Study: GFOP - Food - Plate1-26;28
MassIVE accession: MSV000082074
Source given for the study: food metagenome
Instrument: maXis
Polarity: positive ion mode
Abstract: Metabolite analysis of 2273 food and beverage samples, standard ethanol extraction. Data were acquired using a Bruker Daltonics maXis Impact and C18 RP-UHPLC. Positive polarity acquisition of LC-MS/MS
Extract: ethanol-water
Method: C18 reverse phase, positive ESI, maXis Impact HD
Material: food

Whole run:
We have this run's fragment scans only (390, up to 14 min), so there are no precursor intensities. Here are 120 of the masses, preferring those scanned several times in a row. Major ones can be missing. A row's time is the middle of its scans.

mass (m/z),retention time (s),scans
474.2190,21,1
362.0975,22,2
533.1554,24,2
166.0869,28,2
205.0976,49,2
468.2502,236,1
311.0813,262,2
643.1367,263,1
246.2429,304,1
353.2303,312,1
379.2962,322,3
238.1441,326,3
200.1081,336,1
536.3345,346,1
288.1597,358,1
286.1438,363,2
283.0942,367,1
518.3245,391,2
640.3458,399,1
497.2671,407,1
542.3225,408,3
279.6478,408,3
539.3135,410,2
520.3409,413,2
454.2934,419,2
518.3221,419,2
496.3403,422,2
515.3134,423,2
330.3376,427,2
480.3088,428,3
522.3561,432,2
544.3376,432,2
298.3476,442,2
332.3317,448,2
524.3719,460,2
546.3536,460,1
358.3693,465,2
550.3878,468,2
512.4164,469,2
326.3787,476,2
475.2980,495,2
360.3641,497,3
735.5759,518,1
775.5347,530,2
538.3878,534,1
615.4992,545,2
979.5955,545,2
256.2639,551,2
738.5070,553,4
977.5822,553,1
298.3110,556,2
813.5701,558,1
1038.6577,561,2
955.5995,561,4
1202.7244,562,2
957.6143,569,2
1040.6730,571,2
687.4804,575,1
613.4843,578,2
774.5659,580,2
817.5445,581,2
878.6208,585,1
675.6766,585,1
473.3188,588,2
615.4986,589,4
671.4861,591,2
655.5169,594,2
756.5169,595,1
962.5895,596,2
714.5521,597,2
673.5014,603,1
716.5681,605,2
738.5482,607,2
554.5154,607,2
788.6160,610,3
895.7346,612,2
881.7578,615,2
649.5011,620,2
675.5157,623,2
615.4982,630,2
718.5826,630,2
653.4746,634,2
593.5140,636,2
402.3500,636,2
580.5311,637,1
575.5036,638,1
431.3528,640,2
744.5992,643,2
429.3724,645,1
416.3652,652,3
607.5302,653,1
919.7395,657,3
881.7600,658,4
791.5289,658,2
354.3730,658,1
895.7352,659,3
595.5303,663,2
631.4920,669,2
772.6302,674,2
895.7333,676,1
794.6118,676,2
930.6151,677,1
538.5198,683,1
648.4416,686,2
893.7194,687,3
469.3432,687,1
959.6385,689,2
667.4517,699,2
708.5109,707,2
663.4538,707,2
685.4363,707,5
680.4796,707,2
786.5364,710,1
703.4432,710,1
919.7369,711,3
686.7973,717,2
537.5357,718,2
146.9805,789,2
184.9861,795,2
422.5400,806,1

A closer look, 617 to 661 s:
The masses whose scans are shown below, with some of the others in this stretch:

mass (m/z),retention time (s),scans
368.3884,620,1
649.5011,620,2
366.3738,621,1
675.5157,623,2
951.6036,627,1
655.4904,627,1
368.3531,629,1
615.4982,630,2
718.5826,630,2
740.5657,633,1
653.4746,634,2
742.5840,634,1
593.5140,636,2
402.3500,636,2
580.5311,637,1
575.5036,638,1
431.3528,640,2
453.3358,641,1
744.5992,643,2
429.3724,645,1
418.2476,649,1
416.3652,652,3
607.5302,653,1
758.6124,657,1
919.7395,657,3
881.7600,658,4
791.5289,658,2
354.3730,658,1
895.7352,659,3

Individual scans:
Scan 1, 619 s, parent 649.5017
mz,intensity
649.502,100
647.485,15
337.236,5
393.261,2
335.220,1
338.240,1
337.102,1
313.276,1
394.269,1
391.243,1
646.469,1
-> Best ion formula, uncertain: C37H70NaO7+.

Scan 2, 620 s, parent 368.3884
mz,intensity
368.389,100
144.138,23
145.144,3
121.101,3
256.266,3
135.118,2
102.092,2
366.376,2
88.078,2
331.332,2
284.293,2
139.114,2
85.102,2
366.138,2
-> The ion is C24H50NO+. This scan alone may not settle the call. Estimated probability 0.98.
Fragment ions: 368.389 C24H50NO+ (precursor); 144.138 C8H18NO+; 135.118 C10H15+; 121.101 C9H13+; 102.092 C5H12NO+; 85.102 C6H13+
Chance of each structure: cethexonium, CCCCCCCCCCCCCCCC[N+](C)(C)C1CCCCC1O as [M]+, p=0.28; N-octylhexadecanamide, CCCCCCCCCCCCCCCC(=O)NCCCCCCCC as [M+H]+, p=0.09; N-(2-ethylhexyl)hexadecanamide, CCCCCCCCCCCCCCCC(=O)NCC(CC)CCCC as [M+H]+, p=0.08; 14-methyl-N-octylpentadecanamide, CCCCCCCCNC(=O)CCCCCCCCCCCCC(C)C as [M+H]+, p=0.06; something else, p=0.49

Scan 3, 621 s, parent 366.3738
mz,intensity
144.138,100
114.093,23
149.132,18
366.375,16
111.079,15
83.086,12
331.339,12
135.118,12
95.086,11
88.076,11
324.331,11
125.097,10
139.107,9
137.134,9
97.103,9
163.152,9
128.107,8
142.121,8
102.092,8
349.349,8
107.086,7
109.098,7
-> The ion is C24H48NO+. This scan alone may not settle the call.

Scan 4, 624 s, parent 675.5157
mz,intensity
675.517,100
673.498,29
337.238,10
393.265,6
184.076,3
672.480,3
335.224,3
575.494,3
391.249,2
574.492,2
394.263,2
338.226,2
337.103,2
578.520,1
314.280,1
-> Best ion formula, uncertain: C39H72NaO7+. This scan alone may not settle the call.

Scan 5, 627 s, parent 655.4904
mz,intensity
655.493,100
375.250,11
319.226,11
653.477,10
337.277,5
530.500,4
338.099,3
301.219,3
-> Best ion formula, uncertain: C39H68NaO6+. This scan alone may not settle the call.

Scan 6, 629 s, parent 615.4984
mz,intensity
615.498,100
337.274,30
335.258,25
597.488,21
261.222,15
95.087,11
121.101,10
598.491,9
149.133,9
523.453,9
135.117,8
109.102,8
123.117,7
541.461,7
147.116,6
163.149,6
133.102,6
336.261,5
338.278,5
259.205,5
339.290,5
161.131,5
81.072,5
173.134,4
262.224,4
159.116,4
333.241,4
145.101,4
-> Best ion formula, uncertain: C39H67O5+.
Fragment ions: 615.498 C39H67O5+ (precursor); 597.488 C39H65O4+; 523.453 C36H59O2+; 339.290 C21H39O3+; 337.274 C21H37O3+; 335.258 C21H35O3+; 261.222 C18H29O+; 173.134 C13H17+; 163.149 C12H19+; 149.133 C11H17+; 145.101 C11H13+; 135.117 C10H15+; 133.102 C10H13+; 123.117 C9H15+; 121.101 C9H13+; 109.102 C8H13+; 95.087 C7H11+

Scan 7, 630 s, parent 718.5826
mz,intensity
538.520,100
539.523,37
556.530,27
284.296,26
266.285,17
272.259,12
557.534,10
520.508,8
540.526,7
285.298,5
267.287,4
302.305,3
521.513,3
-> Likely the lipid HexCer 34:0;O3 (C40H79NO9, [M+H]+). Estimated probability 0.77.
Fragment ions: 538.520 C34H68NO3+; 284.296 C18H38NO+; 272.259 C16H34NO2+; 266.285 C18H36N+

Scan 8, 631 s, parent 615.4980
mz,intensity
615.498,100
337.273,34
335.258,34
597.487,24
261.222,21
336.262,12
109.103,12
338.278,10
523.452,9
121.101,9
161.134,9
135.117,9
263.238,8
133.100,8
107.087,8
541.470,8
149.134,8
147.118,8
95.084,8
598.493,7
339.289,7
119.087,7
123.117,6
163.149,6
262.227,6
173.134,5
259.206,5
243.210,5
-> The ion is C39H67O5+. This scan alone may not settle the call.

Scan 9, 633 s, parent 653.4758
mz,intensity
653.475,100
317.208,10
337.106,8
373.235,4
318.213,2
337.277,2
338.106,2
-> Best ion formula, uncertain: C39H66NaO6+. This scan alone may not settle the call.

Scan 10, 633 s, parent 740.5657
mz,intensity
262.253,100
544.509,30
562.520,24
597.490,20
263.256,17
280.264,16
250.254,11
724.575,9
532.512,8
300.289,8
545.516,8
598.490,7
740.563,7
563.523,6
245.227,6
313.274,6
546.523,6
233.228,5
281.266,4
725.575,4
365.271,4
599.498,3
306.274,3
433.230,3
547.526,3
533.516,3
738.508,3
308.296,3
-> Appears at about the same time as scan 7, and together they fit one molecule, C40H79NO9, as [M+H]+ there and [M+Na]+ here. The ion is then C40H79NNaO9+.
Fragment ions: 740.563 C40H79NNaO9+ (precursor); 597.490 C39H65O4+; 546.523 C34H69NNaO2+; 545.516 C33H69O5+; 544.509 C34H67NNaO2+; 532.512 C35H66NO2+; 313.274 C19H37O3+; 280.264 C18H34NO+; 262.253 C18H32N+; 250.254 C17H32N+; 245.227 C18H29+

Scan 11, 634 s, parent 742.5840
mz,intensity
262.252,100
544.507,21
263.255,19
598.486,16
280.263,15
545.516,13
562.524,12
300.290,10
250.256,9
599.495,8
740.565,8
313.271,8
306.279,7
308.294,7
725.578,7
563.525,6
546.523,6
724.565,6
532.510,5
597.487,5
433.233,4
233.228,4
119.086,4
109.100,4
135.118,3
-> The ion is C42H80NO9+. This scan alone may not settle the call.

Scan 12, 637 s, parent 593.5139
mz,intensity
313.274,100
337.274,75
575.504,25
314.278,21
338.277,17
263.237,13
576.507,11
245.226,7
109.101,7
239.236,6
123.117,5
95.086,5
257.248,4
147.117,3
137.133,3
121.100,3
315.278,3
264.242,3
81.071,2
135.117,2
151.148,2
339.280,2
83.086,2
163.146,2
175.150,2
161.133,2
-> Best ion formula, uncertain: C37H69O5+.
Fragment ions: 575.504 C37H67O4+; 337.274 C21H37O3+; 313.274 C19H37O3+; 263.237 C18H31O+; 257.248 C16H33O2+; 245.226 C18H29+; 123.117 C9H15+; 109.101 C8H13+; 95.086 C7H11+

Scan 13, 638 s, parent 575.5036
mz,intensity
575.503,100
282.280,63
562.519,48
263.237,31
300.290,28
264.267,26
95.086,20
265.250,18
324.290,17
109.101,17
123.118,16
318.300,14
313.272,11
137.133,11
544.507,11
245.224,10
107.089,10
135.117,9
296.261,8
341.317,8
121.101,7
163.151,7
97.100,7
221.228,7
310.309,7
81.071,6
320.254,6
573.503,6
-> Best ion formula, uncertain: C37H67O4+. This scan alone may not settle the call. Some main peaks are unassigned, so the spectrum may be mixed.

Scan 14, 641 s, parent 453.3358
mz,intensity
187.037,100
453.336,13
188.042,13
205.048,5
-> Best ion formula, uncertain: C28H46NaO3+. Estimated probability 0.58.
Fragment ions: 453.336 C28H46NaO3+ (precursor); 187.037 C9H8NaO3+
Chance of each structure for C28H46O3 [M+Na]+: Cc1c(O)cc2c(c1C=O)OC(C)(CCCC(C)CCCC(C)CCCC(C)C)CC2, p=0.11; Cc1cc(O)c(C=O)c2c1OC(C)(CCCC(C)CCCC(C)CCCC(C)C)CC2, p=0.10; CC(=O)c1c(O)ccc2c1OC(C)(CCCC(C)CCCC(C)CCCC(C)C)CC2, p=0.06; CC(=O)c1cc2c(cc1O)OC(C)(CCCC(C)CCCC(C)CCCC(C)C)CC2, p=0.04; something else, p=0.69

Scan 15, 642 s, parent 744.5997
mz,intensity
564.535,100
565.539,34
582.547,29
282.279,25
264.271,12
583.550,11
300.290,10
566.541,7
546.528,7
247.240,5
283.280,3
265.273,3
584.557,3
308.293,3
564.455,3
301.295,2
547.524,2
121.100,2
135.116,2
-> Lipid HexCer 36:1;O3 (C42H81NO9, [M+H]+); chains and positions are not fixed. Estimated probability 0.98.
Fragment ions: 582.547 C36H72NO4+; 564.535 C36H70NO3+

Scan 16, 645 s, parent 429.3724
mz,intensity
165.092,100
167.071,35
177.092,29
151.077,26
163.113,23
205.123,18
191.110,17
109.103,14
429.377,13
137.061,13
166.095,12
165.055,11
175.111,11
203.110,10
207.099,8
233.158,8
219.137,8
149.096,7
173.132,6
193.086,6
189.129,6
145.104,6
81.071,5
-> The ion is C29H49O2+. Estimated probability 0.92. Class: Prenol lipids. This scan alone may not settle the call.
Fragment ions: 429.377 C29H49O2+ (precursor); 205.123 C13H17O2+; 177.092 C11H13O2+; 173.132 C13H17+; 165.092 C10H13O2+; 163.113 C11H15O+; 149.096 C10H13O+; 137.061 C8H9O2+; 81.071 C6H9+

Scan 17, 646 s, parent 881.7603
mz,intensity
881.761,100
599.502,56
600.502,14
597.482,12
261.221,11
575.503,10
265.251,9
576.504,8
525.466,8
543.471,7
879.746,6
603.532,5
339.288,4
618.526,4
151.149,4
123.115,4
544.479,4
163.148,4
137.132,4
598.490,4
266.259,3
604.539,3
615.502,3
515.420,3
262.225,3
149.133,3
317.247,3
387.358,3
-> The ion is C57H101O6+.

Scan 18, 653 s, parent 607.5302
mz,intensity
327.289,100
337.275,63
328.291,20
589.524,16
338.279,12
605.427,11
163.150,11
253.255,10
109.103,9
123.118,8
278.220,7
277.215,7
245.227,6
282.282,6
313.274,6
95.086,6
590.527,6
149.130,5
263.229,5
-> Ranked ion formulas (unconfirmed): C38H71O5+ 0.75. If right, neutral C38H70O5, [M+H]+. Assuming C38H71O5+: assigned ions: 337.275 C21H37O3+, 327.289 C20H39O3+, 313.274 C19H37O3+, 245.227 C18H29+, 123.118 C9H15+, 95.086 C7H11+.

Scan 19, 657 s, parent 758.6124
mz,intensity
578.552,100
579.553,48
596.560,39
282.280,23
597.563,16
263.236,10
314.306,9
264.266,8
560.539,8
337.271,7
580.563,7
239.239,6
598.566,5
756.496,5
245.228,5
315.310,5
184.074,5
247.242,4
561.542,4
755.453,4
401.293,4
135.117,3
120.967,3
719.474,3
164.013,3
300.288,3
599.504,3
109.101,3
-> Tentatively the lipid HexCer 37:1;O3 (C43H83NO9, [M+H]+). Estimated probability 0.64.
Fragment ions: 578.552 C37H72NO3+; 561.542 C41H69+; 314.306 C19H40NO2+; 282.280 C18H36NO+; 247.242 C18H31+

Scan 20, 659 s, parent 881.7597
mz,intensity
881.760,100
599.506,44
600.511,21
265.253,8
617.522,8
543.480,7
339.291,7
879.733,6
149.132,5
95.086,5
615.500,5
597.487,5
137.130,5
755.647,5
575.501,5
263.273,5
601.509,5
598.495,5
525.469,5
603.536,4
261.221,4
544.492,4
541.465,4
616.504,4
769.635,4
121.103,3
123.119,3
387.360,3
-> Best ion formula, uncertain: C57H101O6+.
Fragment ions: 881.760 C57H101O6+ (precursor); 769.635 C49H85O6+; 615.500 C39H67O5+; 603.536 C39H71O4+; 599.506 C39H67O4+; 543.480 C36H63O3+; 525.469 C36H61O2+; 339.291 C21H39O3+; 265.253 C18H33O+; 149.132 C11H17+; 95.086 C7H11+

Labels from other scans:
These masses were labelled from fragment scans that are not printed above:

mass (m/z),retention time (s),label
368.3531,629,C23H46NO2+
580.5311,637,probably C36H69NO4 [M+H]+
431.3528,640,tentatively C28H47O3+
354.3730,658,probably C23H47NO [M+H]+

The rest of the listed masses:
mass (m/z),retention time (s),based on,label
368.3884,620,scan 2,probably C24H50NO+
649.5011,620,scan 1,tentatively C37H70NaO7+
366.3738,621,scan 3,probably C24H48NO+
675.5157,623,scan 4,tentatively C39H72NaO7+
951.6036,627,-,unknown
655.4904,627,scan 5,tentatively C39H68NaO6+
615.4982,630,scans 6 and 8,tentatively C39H67O5+
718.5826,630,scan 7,"likely HexCer 34:0;O3, C40H79NO9 [M+H]+"
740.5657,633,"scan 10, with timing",probably [M+Na]+ of the molecule that gives 718.5826 (likely HexCer 34:0;O3)
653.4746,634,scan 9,tentatively C39H66NaO6+
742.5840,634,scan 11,probably C42H80NO9+
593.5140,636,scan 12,tentatively C37H69O5+
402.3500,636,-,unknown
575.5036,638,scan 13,tentatively C37H67O4+ (the spectrum may be mixed)
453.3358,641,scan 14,tentatively C28H46NaO3+
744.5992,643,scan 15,"HexCer 36:1;O3, C42H81NO9 [M+H]+"
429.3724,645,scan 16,probably C29H49O2+
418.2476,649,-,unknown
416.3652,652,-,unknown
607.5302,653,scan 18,unknown
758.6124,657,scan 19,"tentatively HexCer 37:1;O3, C43H83NO9 [M+H]+"
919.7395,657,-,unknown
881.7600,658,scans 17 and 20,probably C57H101O6+
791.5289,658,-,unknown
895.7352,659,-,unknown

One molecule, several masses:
- At 630 s, 2 masses probably come from one molecule, likely HexCer 34:0;O3 (C40H79NO9): 718.5826 [M+H]+ and 740.5657 [M+Na]+.